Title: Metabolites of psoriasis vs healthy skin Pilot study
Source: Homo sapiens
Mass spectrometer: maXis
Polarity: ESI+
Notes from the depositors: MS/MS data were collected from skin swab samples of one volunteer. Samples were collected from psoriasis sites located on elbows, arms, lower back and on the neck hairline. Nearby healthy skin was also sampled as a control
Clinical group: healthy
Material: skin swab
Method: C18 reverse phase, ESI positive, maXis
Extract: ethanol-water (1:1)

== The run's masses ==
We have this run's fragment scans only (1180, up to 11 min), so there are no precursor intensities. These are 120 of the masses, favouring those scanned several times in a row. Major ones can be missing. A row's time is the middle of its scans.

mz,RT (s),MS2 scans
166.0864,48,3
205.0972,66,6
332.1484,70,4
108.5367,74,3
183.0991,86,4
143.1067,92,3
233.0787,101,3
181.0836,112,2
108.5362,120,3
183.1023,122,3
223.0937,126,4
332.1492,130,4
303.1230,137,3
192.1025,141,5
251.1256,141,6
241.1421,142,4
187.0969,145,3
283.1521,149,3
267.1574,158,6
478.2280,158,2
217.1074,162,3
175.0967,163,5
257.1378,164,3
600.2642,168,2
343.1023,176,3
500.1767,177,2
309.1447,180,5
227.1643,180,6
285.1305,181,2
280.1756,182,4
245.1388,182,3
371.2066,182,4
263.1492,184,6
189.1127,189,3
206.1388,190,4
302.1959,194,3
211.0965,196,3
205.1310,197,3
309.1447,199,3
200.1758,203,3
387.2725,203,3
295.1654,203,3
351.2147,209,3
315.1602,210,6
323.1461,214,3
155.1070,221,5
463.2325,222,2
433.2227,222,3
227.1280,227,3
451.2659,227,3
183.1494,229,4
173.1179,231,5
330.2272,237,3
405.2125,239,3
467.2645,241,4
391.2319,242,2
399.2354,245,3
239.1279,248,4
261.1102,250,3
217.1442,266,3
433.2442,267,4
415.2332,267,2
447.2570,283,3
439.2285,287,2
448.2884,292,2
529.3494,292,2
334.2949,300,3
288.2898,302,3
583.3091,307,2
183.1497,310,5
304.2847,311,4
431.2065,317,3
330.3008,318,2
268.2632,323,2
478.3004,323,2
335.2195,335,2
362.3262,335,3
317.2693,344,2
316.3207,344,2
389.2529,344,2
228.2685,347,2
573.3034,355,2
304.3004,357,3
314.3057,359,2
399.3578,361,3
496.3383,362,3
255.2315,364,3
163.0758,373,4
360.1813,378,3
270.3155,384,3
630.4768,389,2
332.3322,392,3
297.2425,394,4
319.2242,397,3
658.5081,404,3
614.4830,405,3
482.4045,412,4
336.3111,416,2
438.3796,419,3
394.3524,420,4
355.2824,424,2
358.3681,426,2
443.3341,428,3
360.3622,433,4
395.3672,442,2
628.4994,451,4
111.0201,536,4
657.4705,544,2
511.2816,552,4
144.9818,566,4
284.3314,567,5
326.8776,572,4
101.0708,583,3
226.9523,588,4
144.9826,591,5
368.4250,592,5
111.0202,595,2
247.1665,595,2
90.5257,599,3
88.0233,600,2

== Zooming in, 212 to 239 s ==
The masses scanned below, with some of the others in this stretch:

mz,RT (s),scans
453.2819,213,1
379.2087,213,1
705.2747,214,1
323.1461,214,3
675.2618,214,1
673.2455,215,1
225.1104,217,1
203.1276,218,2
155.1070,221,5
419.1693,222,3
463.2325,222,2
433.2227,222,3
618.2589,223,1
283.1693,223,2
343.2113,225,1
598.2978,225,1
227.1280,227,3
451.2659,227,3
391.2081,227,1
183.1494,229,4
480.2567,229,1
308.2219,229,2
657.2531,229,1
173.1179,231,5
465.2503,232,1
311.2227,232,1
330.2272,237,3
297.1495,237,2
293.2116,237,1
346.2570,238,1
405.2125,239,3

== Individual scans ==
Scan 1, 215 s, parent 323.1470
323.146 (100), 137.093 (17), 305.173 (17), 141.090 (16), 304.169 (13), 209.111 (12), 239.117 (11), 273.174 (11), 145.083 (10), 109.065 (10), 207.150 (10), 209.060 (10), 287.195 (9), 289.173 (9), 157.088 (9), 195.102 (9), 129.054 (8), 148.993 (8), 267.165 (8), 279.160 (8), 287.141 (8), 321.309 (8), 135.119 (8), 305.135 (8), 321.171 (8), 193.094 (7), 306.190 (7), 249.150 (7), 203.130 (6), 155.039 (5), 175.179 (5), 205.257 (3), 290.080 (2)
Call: Tentative composition C15H24NaO6+. The call may need more than this one scan.

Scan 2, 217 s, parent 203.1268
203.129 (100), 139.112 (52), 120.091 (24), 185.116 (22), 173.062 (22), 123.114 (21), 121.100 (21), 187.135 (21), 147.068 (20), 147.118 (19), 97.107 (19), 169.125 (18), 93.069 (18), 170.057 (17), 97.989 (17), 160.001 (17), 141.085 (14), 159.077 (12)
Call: Neutral losses: H2O to 185.116. Low-mass fragments fit 139.112 C9H15O+.

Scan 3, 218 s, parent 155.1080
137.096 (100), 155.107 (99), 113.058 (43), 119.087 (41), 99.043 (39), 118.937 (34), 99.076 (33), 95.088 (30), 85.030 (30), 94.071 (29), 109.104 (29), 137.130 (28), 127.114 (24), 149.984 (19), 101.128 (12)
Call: Neutral losses: H2O to 137.096, 2 H2O to 119.087, CH2O2 to 109.104. Low-mass fragments fit 137.096 C9H13O+.

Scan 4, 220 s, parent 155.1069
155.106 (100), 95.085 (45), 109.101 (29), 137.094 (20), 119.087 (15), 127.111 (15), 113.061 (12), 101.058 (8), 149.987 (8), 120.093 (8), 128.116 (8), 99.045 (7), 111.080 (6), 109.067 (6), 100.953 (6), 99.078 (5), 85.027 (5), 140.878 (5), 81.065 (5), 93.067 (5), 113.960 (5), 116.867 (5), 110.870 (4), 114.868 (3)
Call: Ion C9H15O2+, likely [M+H]+ of C9H14O2; structure open. Estimated probability 0.92. Class: Lactones. A better scan would help confirm this.
Peak formulas, by exact mass: 95.085 C7H11+; 99.045 C5H7O2+; 109.101 C8H13+; 111.080 C7H11O+; 113.061 C6H9O2+; 120.093 C9H12+•; 127.111 C8H15O+; 155.106 C9H15O2+ precursor
Candidates for C9H14O2 [M+H]+, with the chance of each: Octahydrocoumarin, trans-(-)-, O=C1CCC2CCCCC2O1 30%; 5-pent-1-enyloxolan-2-one, CCCC=CC1CCC(=O)O1 16%; 5-(3-methylbut-1-enyl)oxolan-2-one, CC(C)C=CC1CCC(=O)O1 4%; 5-(2,2-dimethylcyclopropyl)oxolan-2-one, CC1(C)CC1C1CCC(=O)O1 3%; other 47%

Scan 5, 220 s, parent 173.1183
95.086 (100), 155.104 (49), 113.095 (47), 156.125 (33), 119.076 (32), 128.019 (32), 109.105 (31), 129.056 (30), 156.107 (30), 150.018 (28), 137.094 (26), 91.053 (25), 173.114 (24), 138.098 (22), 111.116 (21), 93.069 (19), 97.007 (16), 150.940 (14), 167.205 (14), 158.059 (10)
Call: Tentative composition C9H17O3+. A better scan would help confirm this.

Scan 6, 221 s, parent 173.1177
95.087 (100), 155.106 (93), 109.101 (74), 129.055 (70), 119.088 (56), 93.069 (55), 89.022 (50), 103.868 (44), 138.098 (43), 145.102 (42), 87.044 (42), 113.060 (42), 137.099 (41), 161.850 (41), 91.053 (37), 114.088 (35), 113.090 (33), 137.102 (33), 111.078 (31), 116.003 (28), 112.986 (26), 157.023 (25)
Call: Ion C9H17O3+, likely [M+H]+ of C9H16O3; structure open.

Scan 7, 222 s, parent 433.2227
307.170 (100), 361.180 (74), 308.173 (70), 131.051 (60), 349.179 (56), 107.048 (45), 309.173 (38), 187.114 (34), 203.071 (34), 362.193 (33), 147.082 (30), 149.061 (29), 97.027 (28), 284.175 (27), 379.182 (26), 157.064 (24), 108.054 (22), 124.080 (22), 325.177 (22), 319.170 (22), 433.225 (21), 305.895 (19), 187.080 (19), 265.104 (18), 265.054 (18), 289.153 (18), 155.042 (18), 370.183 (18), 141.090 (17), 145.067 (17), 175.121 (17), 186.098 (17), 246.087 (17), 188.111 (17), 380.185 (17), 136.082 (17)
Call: Tentative composition C24H33O7+. A better scan would help confirm this. Much of the strong signal is not assigned to this ion.

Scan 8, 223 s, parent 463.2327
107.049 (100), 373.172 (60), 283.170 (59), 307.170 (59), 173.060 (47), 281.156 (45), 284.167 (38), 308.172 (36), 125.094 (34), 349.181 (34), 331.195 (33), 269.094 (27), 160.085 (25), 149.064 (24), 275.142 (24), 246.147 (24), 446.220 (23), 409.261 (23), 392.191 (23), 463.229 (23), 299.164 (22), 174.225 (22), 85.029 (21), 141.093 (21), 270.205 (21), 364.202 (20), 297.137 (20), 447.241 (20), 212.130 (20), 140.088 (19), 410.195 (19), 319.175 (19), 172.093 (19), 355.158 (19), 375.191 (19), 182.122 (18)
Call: Ion formula C25H35O8+; adduct and structure open. A better scan would help confirm this. Much of the strong signal is not assigned to this ion.

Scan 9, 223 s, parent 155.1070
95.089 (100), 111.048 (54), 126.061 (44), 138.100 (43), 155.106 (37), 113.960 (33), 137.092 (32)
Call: Tentative composition C9H15O2+. Much of the strong signal is not assigned to this ion.

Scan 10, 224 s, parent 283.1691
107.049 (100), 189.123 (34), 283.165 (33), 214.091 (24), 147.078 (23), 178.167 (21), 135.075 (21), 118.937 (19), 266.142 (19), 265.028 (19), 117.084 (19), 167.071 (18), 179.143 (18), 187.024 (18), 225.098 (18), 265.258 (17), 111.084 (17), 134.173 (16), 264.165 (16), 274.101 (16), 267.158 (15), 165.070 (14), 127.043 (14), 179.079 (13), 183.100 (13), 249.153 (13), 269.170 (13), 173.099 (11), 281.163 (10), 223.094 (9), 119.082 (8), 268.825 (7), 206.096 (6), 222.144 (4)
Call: Tentative composition C19H23O2+. A better scan would help confirm this. Much of the strong signal is not assigned to this ion.

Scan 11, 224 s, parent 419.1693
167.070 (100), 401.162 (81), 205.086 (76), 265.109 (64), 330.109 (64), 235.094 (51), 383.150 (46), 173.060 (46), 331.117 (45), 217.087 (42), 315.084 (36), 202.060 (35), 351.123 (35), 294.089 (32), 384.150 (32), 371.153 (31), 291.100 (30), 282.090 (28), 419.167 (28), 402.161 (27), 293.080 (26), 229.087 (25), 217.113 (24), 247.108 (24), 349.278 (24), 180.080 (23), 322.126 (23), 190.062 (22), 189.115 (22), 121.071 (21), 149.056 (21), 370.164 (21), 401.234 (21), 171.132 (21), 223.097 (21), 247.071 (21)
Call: [M+H]+ of C22H26O8; best candidate, uncertain: syringaresinol, COc1cc(C2OCC3C(c4cc(OC)c(O)c(OC)c4)OCC23)cc(OC)c1O.

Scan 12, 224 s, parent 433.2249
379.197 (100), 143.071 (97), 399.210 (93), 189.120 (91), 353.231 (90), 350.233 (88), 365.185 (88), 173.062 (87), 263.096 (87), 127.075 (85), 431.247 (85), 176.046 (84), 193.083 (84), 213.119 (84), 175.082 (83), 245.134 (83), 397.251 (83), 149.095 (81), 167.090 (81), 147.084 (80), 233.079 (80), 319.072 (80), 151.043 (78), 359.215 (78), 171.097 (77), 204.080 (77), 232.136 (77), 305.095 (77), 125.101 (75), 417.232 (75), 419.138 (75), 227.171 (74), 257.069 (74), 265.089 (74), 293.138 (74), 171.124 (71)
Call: Tentative composition C24H33O7+. A better scan would help confirm this. Much of the strong signal is not assigned to this ion.

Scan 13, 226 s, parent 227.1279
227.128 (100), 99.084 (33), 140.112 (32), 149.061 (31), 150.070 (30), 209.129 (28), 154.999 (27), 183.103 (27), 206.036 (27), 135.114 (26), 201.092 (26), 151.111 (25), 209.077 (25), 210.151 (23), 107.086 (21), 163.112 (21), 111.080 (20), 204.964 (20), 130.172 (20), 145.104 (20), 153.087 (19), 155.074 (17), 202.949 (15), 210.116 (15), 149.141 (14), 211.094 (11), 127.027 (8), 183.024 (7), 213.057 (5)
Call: Ion formula C12H19O4+; adduct and structure open. A better scan would help confirm this. Much of the strong signal is not assigned to this ion.

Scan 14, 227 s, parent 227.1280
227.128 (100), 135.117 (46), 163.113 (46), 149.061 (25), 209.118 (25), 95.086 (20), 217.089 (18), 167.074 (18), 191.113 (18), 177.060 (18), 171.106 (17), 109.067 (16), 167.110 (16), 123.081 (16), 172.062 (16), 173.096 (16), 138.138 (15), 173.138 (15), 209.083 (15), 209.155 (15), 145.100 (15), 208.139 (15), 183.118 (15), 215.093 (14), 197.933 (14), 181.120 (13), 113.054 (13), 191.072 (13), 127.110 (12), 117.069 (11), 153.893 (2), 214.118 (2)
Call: Ion formula C12H19O4+; adduct and structure open. Much of the strong signal is not assigned to this ion.

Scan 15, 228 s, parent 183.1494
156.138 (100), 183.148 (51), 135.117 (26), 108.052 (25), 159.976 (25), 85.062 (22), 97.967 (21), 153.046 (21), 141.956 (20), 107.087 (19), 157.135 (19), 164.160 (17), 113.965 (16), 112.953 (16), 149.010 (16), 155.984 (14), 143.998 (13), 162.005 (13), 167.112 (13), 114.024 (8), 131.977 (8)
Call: Ion formula C10H19N2O+; adduct and structure open. A better scan would help confirm this. Much of the strong signal is not assigned to this ion.

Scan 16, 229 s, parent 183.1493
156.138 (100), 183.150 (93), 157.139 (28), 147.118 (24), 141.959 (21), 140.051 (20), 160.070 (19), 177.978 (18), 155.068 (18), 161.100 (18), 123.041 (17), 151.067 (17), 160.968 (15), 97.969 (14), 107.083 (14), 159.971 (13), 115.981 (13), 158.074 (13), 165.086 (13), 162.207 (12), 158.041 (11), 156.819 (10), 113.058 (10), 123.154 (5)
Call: Ion formula C10H19N2O+; adduct and structure open. A better scan would help confirm this. Much of the strong signal is not assigned to this ion.

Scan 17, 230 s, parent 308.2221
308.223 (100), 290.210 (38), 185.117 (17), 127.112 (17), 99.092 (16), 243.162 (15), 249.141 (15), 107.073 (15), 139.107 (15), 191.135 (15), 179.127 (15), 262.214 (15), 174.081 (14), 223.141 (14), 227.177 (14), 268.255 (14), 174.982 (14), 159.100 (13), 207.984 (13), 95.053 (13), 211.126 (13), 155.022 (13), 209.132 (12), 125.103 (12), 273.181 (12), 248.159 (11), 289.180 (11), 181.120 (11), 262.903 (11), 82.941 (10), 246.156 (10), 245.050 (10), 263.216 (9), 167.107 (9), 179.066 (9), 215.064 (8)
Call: Ion C18H30NO3+, likely [M+H]+ of C18H29NO3; structure open.

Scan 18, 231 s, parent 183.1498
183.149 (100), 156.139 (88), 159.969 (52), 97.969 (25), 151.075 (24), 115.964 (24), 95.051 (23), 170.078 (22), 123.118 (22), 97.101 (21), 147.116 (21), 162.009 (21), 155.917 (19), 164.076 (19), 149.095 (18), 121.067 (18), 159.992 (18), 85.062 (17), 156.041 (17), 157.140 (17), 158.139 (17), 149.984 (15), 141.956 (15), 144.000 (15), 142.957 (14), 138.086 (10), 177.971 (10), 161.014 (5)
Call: Ion formula C10H19N2O+; adduct and structure open. A better scan would help confirm this. Much of the strong signal is not assigned to this ion.

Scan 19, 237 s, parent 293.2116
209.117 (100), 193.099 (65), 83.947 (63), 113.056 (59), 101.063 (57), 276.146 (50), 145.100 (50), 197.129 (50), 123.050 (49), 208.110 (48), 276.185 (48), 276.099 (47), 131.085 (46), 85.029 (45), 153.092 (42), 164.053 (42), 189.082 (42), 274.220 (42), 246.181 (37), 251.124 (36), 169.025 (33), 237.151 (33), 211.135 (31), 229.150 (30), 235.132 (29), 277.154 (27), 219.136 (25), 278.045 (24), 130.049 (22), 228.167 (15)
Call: Tentative composition C18H29O3+. Much of the strong signal is not assigned to this ion.

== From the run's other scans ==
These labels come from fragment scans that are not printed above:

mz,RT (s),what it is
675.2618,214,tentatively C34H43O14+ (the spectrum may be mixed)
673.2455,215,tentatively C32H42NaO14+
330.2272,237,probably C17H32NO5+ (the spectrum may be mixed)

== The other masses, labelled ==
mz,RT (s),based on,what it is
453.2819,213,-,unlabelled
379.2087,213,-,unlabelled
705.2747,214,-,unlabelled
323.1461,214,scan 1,tentatively C15H24NaO6+
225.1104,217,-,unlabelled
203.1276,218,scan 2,unlabelled
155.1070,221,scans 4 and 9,probably C9H14O2 [M+H]+
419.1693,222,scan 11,"tentatively syringaresinol, C22H26O8 [M+H]+"
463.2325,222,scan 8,probably C25H35O8+ (the spectrum may be mixed)
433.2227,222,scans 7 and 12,tentatively C24H33O7+ (the spectrum may be mixed)
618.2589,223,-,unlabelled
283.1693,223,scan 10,tentatively C19H23O2+ (the spectrum may be mixed)
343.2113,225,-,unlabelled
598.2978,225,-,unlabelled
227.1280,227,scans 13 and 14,probably C12H19O4+ (the spectrum may be mixed)
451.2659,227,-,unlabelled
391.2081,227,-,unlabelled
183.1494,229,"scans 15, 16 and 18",probably C10H19N2O+ (the spectrum may be mixed)
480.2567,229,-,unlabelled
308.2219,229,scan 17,probably C18H29NO3 [M+H]+
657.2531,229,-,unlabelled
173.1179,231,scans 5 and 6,probably C9H16O3 [M+H]+
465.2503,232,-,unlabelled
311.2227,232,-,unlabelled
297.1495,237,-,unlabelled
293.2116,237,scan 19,tentatively C18H29O3+ (the spectrum may be mixed)
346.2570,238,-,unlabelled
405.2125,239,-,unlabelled